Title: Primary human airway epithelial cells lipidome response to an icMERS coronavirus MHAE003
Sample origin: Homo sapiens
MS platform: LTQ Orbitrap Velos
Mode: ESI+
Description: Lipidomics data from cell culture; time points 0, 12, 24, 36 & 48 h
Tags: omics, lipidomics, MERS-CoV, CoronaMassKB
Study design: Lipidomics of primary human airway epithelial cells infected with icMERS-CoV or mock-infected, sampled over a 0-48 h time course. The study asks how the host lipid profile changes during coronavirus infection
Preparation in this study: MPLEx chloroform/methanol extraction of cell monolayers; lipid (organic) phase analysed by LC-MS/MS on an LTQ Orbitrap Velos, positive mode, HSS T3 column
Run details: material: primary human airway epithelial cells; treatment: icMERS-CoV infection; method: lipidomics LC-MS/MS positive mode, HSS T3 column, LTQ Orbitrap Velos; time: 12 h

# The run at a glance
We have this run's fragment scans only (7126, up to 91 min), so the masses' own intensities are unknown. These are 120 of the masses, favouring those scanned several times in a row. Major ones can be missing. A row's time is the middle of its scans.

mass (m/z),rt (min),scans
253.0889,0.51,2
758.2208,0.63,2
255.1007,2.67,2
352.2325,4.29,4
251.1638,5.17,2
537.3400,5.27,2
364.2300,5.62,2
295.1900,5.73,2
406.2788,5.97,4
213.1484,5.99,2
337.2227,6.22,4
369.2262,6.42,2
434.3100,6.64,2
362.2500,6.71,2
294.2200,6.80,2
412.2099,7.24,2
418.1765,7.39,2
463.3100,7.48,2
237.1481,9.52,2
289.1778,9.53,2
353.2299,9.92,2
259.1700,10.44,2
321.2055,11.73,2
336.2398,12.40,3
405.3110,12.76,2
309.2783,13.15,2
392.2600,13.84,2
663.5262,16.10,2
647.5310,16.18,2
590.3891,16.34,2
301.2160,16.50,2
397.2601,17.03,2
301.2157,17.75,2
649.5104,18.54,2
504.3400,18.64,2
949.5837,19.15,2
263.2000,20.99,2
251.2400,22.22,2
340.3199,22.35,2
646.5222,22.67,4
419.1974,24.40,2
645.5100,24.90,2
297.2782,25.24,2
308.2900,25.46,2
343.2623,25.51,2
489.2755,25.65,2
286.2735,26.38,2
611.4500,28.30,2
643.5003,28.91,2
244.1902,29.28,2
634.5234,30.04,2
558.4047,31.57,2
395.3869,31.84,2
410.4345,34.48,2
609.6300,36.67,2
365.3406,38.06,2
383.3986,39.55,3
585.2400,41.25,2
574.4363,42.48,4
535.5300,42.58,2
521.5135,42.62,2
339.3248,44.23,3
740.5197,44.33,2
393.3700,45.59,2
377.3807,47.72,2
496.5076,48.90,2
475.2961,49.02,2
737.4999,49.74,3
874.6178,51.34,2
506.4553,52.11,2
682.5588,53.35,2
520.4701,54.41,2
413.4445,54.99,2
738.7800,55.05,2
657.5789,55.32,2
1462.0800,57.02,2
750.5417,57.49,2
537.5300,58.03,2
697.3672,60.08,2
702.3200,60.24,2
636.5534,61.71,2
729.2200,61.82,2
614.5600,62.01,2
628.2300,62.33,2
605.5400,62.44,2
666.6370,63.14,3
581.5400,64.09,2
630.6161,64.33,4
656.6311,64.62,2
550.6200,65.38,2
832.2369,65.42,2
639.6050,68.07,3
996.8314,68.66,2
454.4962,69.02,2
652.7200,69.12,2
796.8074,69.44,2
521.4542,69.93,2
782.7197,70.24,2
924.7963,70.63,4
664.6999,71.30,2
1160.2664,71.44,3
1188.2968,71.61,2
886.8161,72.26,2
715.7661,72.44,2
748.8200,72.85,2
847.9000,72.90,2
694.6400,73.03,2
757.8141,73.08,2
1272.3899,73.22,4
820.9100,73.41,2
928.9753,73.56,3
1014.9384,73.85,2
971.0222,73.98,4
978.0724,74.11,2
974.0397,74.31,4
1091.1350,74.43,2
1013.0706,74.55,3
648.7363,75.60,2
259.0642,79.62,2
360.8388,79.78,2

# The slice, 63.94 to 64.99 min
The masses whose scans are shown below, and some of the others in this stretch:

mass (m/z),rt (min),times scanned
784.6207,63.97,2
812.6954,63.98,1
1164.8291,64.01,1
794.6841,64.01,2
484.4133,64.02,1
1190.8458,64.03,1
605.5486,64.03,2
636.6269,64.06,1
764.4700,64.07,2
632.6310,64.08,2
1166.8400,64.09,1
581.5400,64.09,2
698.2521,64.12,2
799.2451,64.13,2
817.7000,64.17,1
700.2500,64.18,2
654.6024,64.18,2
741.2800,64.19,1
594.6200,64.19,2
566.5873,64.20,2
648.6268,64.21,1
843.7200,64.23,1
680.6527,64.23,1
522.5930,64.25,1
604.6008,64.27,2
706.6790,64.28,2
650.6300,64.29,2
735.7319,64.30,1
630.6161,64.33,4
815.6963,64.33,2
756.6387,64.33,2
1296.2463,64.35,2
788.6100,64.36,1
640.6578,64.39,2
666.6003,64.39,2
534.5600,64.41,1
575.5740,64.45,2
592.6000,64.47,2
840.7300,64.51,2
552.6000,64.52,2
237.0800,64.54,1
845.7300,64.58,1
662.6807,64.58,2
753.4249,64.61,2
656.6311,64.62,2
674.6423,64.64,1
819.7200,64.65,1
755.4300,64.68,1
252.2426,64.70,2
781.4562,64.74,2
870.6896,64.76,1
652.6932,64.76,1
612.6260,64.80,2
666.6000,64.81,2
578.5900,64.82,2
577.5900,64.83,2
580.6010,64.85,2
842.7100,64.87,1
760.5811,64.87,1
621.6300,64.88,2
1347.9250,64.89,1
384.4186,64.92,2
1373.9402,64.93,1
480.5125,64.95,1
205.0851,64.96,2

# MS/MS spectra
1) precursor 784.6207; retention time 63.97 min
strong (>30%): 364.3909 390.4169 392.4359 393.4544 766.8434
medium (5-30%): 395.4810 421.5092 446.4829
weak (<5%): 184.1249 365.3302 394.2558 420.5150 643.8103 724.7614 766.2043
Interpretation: Ion formula probably C45H87NO7P+. This scan alone may not settle the call. Some main peaks are unassigned, so the spectrum may be mixed.

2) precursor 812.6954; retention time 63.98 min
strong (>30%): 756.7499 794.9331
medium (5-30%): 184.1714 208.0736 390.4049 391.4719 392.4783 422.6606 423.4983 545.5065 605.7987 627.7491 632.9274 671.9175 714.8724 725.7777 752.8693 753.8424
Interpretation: Ion formula probably C48H94NO8+. Some main peaks are unassigned, so the spectrum may be mixed.

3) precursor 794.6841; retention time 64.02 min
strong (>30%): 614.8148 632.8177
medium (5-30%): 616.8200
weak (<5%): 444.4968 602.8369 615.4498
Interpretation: Ion formula C48H92NO7+; adduct and structure open. This scan alone may not settle the call. Some main peaks are unassigned, so the spectrum may be mixed.

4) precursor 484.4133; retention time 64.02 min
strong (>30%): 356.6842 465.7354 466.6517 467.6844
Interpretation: Ion formula probably C32H54NO2+. This scan alone may not settle the call.

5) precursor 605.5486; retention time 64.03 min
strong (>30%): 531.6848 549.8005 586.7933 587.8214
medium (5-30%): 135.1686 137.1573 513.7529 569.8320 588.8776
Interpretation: Ion formula C39H73O4+; adduct and structure open. This scan alone may not settle the call.

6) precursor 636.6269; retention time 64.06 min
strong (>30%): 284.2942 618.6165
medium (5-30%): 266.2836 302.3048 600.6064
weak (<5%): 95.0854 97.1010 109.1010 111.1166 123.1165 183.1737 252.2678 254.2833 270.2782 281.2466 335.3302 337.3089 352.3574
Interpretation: Tentatively the lipid Cer 41:1;O2 (C41H81NO3, [M+H]+).
Fragment ions:
266.2836: C18H36N+
270.2782: C17H36NO+
284.2942: C18H38NO+
302.3048: C18H40NO2+
600.6064: C41H78NO+ loss of 2 H2O
618.6165: C41H80NO2+ loss of H2O

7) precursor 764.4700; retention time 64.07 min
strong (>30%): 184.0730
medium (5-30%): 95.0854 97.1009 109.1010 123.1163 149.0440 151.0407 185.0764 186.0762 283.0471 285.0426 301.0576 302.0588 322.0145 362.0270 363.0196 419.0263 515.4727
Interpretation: By mass alone: 123.1163 C9H15+, 109.1010 C8H13+, 97.1009 C7H13+, 95.0854 C7H11+.

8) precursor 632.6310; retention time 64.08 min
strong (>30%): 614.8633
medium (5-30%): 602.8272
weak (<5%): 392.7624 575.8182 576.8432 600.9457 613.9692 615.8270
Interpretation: Ion formula C42H82NO2+; adduct and structure open. This scan alone may not settle the call. Some main peaks are unassigned, so the spectrum may be mixed.

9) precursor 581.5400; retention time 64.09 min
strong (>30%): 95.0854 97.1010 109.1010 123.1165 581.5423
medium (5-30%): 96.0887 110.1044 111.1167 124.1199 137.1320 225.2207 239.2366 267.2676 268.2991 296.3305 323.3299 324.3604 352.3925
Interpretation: By mass alone: 137.1320 C10H17+, 123.1165 C9H15+, 111.1167 C8H15+, 109.1010 C8H13+, 97.1010 C7H13+, 95.0854 C7H11+.

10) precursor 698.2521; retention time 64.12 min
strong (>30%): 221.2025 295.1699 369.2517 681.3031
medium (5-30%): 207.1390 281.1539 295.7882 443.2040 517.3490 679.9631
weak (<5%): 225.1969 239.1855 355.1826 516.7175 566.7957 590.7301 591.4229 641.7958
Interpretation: Likely siloxane background ion. This scan alone may not settle the call.

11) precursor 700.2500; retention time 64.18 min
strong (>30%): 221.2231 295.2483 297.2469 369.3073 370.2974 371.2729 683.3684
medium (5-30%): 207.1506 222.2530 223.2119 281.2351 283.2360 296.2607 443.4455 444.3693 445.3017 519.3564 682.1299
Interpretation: Likely siloxane background ion. This scan alone may not settle the call.

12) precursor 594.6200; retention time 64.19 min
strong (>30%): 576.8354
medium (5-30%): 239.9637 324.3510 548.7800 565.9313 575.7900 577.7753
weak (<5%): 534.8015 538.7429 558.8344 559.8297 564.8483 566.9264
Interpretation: Likely inorganic or metal-containing ion. This scan alone may not settle the call.

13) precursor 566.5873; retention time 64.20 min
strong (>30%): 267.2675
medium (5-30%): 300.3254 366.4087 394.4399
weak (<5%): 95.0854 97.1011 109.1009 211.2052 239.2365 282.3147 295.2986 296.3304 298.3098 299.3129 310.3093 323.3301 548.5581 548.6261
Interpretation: Likely formula C37H75NO2 ([M+H]+, ion C37H76NO2+).
Fragment ions:
267.2675: C18H35O+
300.3254: C19H42NO+
366.4087: C25H52N+
394.4399: C27H56N+

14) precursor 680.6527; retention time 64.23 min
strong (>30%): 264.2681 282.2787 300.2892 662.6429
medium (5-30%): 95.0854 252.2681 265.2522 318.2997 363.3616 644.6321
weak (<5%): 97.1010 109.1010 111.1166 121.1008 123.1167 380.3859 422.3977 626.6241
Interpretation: Tentatively the lipid Cer 43:1;O3 (C43H85NO4, [M+H]+).
Fragment ions:
95.0854: C7H11+
97.1010: C7H13+
109.1010: C8H13+
252.2681: C17H34N+
264.2681: C18H34N+
265.2522: C18H33O+
282.2787: C18H36NO+
300.2892: C18H38NO2+
318.2997: C18H40NO3+
363.3616: C25H47O+
644.6321: C43H82NO2+ loss of 2 H2O
662.6429: C43H84NO3+ loss of H2O

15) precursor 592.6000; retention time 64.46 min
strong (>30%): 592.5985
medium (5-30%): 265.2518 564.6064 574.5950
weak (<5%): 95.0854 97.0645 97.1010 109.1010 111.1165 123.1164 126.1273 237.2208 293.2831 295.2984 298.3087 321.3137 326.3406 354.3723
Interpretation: Likely formula C39H77NO2 ([M+H]+, ion C39H78NO2+).
Fragment ions:
95.0854: C7H11+
97.0645: C6H9O+
97.1010: C7H13+
109.1010: C8H13+
111.1165: C8H15+
123.1164: C9H15+
126.1273: C8H16N+
237.2208: C16H29O+
265.2518: C18H33O+
293.2831: C20H37O+
295.2984: C20H39O+
298.3087: C19H40NO+
321.3137: C22H41O+
326.3406: C21H44NO+
354.3723: C23H48NO+
564.6064: C38H78NO+ loss of CO
574.5950: C39H76NO+ loss of H2O
592.5985: C39H78NO2+ precursor

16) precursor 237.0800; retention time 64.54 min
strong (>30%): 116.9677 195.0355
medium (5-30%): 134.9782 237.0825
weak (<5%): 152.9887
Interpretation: Likely inorganic or metal-containing ion.

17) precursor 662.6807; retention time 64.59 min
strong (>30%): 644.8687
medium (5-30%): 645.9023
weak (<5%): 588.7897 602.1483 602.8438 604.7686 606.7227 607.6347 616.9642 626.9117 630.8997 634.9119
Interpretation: Likely inorganic or metal-containing ion. This scan alone may not settle the call.

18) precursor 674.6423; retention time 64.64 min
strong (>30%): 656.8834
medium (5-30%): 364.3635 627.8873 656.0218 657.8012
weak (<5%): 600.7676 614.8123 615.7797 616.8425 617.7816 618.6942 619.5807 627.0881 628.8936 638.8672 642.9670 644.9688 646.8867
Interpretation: Ion formula C44H84NO3+; adduct and structure open. This scan alone may not settle the call. Some main peaks are unassigned, so the spectrum may be mixed.

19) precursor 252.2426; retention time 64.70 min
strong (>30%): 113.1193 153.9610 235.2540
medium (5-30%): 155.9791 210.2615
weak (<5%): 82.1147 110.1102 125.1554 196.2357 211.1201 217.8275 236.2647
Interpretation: Likely formula C15H29N3 ([M+H]+, ion C15H30N3+). This scan alone may not settle the call.

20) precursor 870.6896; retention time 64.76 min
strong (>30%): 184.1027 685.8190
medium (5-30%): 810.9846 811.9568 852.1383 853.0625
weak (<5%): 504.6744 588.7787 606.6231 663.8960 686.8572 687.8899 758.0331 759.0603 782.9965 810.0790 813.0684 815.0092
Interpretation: Ion formula probably C50H97NO8P+. This scan alone may not settle the call.

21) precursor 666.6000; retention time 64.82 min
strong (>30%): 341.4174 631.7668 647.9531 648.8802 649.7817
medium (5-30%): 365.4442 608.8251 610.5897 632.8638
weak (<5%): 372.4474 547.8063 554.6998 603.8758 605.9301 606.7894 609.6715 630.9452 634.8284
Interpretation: Ion formula probably C41H80NO5+. This scan alone may not settle the call. Some main peaks are unassigned, so the spectrum may be mixed.

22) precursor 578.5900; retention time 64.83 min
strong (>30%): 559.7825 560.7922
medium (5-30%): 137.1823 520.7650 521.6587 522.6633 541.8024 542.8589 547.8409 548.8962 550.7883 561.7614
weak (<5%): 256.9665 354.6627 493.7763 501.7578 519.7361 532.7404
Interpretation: Ion formula probably C39H77O2+. What was isolated is the M+1 isotope of that ion.

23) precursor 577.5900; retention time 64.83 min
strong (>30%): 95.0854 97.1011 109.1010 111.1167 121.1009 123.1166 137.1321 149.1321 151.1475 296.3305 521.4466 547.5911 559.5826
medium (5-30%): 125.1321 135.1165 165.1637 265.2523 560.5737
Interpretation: Likely formula C39H76O2 ([M+H]+, ion C39H77O2+).
Fragment ions:
95.0854: C7H11+
97.1011: C7H13+
109.1010: C8H13+
111.1167: C8H15+
121.1009: C9H13+
123.1166: C9H15+
125.1321: C9H17+
135.1165: C10H15+
137.1321: C10H17+
149.1321: C11H17+
151.1475: C11H19+
165.1637: C12H21+
265.2523: C18H33O+
559.5826: C39H75O+ loss of H2O

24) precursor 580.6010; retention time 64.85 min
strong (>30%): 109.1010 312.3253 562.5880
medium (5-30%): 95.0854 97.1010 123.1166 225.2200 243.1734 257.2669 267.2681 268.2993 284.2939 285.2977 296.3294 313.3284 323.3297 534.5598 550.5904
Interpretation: Likely formula C38H77NO2 ([M+H]+, ion C38H78NO2+).
Fragment ions:
95.0854: C7H11+
97.1010: C7H13+
109.1010: C8H13+
123.1166: C9H15+
225.2200: C15H29O+
267.2681: C18H35O+
268.2993: C18H38N+
284.2939: C18H38NO+
296.3294: C20H42N+
312.3253: C20H42NO+
323.3297: C22H43O+
534.5598: C36H72NO+ loss of C2H6O
550.5904: C37H76NO+ loss of CH2O
562.5880: C38H76NO+ loss of H2O

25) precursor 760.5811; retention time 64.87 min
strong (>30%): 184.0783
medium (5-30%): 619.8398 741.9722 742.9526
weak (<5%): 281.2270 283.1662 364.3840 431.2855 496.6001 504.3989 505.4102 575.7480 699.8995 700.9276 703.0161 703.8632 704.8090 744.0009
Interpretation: Ion formula C42H83NO8P+; adduct and structure open. This scan alone may not settle the call. Some main peaks are unassigned, so the spectrum may be mixed.

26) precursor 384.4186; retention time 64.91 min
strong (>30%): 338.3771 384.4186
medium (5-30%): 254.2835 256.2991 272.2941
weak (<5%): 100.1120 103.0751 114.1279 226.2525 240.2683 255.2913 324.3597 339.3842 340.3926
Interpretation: Ion formula C25H54NO+; adduct and structure open. Class: Organonitrogen compounds.
Fragment ions:
254.2835: C17H36N+
256.2991: C17H38N+
272.2941: C17H38NO+
338.3771: C23H48N+ loss of C2H6O
384.4186: C25H54NO+ precursor

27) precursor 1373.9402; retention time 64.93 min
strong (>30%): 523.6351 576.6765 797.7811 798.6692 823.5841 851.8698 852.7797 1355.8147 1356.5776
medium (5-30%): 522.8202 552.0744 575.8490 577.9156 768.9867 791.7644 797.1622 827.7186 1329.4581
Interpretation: Ion formula probably C75H139O17P2+. Another ion of the same compound would help confirm this. Some main peaks are unassigned, so the spectrum may be mixed.

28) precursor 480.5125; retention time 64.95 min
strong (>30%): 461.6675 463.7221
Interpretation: Ion formula probably C32H66NO+. This scan alone may not settle the call.

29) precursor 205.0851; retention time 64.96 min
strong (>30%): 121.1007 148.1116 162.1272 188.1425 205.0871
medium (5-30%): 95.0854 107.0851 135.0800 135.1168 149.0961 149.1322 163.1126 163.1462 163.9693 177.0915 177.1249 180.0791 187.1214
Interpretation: Ion formula probably C12H13O3+. The call may need more than this one scan.

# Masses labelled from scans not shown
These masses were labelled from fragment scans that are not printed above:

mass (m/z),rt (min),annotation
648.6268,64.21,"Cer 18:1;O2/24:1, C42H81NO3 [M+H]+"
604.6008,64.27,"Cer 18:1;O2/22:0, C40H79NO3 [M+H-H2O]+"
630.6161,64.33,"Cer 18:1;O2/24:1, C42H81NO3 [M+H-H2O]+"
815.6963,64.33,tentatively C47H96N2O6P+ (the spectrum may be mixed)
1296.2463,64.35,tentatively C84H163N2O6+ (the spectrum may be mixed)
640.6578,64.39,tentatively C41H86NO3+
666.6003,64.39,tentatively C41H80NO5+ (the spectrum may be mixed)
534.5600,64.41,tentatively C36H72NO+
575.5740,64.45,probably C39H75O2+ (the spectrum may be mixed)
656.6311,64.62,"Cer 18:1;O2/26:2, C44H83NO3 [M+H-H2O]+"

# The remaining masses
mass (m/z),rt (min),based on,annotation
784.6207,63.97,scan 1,tentatively C45H87NO7P+ (the spectrum may be mixed)
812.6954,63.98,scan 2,tentatively C48H94NO8+ (the spectrum may be mixed)
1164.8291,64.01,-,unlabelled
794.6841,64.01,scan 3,probably C48H92NO7+ (the spectrum may be mixed)
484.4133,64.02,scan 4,tentatively C32H54NO2+
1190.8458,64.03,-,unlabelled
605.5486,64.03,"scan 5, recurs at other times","probably C39H73O4+ (perhaps background, or a peak's tail)"
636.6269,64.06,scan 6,"tentatively Cer 41:1;O2, C41H81NO3 [M+H]+"
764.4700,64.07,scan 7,unlabelled
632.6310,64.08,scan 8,probably C42H82NO2+ (the spectrum may be mixed)
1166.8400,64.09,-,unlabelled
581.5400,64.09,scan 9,unlabelled
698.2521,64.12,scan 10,probably a siloxane background ion
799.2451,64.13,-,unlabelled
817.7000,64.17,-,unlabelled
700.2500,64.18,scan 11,probably a siloxane background ion
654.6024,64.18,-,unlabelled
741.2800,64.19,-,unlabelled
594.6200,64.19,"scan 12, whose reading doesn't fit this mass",unlabelled
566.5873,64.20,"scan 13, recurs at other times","probably C37H75NO2 [M+H]+ (perhaps background, or a peak's tail)"
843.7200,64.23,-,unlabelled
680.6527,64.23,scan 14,"tentatively Cer 43:1;O3, C43H85NO4 [M+H]+"
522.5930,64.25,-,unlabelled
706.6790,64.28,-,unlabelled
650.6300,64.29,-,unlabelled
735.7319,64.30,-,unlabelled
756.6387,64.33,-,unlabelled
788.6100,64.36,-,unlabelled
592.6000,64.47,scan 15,probably C39H77NO2 [M+H]+
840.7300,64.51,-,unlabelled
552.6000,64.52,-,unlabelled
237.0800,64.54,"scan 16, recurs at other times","probably an inorganic or metal-containing ion (perhaps background, or a peak's tail)"
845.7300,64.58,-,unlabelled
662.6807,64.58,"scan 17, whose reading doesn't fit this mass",unlabelled
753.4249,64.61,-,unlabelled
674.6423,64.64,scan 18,probably C44H84NO3+ (the spectrum may be mixed)
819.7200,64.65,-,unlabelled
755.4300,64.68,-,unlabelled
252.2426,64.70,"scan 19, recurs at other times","probably C15H29N3 [M+H]+ (perhaps background, or a peak's tail)"
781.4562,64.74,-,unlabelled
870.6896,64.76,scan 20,tentatively C50H97NO8P+
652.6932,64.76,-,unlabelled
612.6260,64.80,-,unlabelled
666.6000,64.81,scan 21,tentatively C41H80NO5+ (the spectrum may be mixed)
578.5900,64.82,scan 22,perhaps an isotope peak of C39H77O2+
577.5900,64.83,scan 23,probably C39H76O2 [M+H]+
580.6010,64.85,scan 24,probably C38H77NO2 [M+H]+
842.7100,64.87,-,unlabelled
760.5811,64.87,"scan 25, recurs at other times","probably C42H83NO8P+ (the spectrum may be mixed) (perhaps background, or a peak's tail)"
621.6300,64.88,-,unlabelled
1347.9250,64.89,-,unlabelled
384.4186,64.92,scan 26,C25H54NO+
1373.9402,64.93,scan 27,tentatively C75H139O17P2+ (the spectrum may be mixed)
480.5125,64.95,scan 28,tentatively C32H66NO+
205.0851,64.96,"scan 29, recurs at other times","tentatively C12H13O3+ (perhaps background, or a peak's tail)"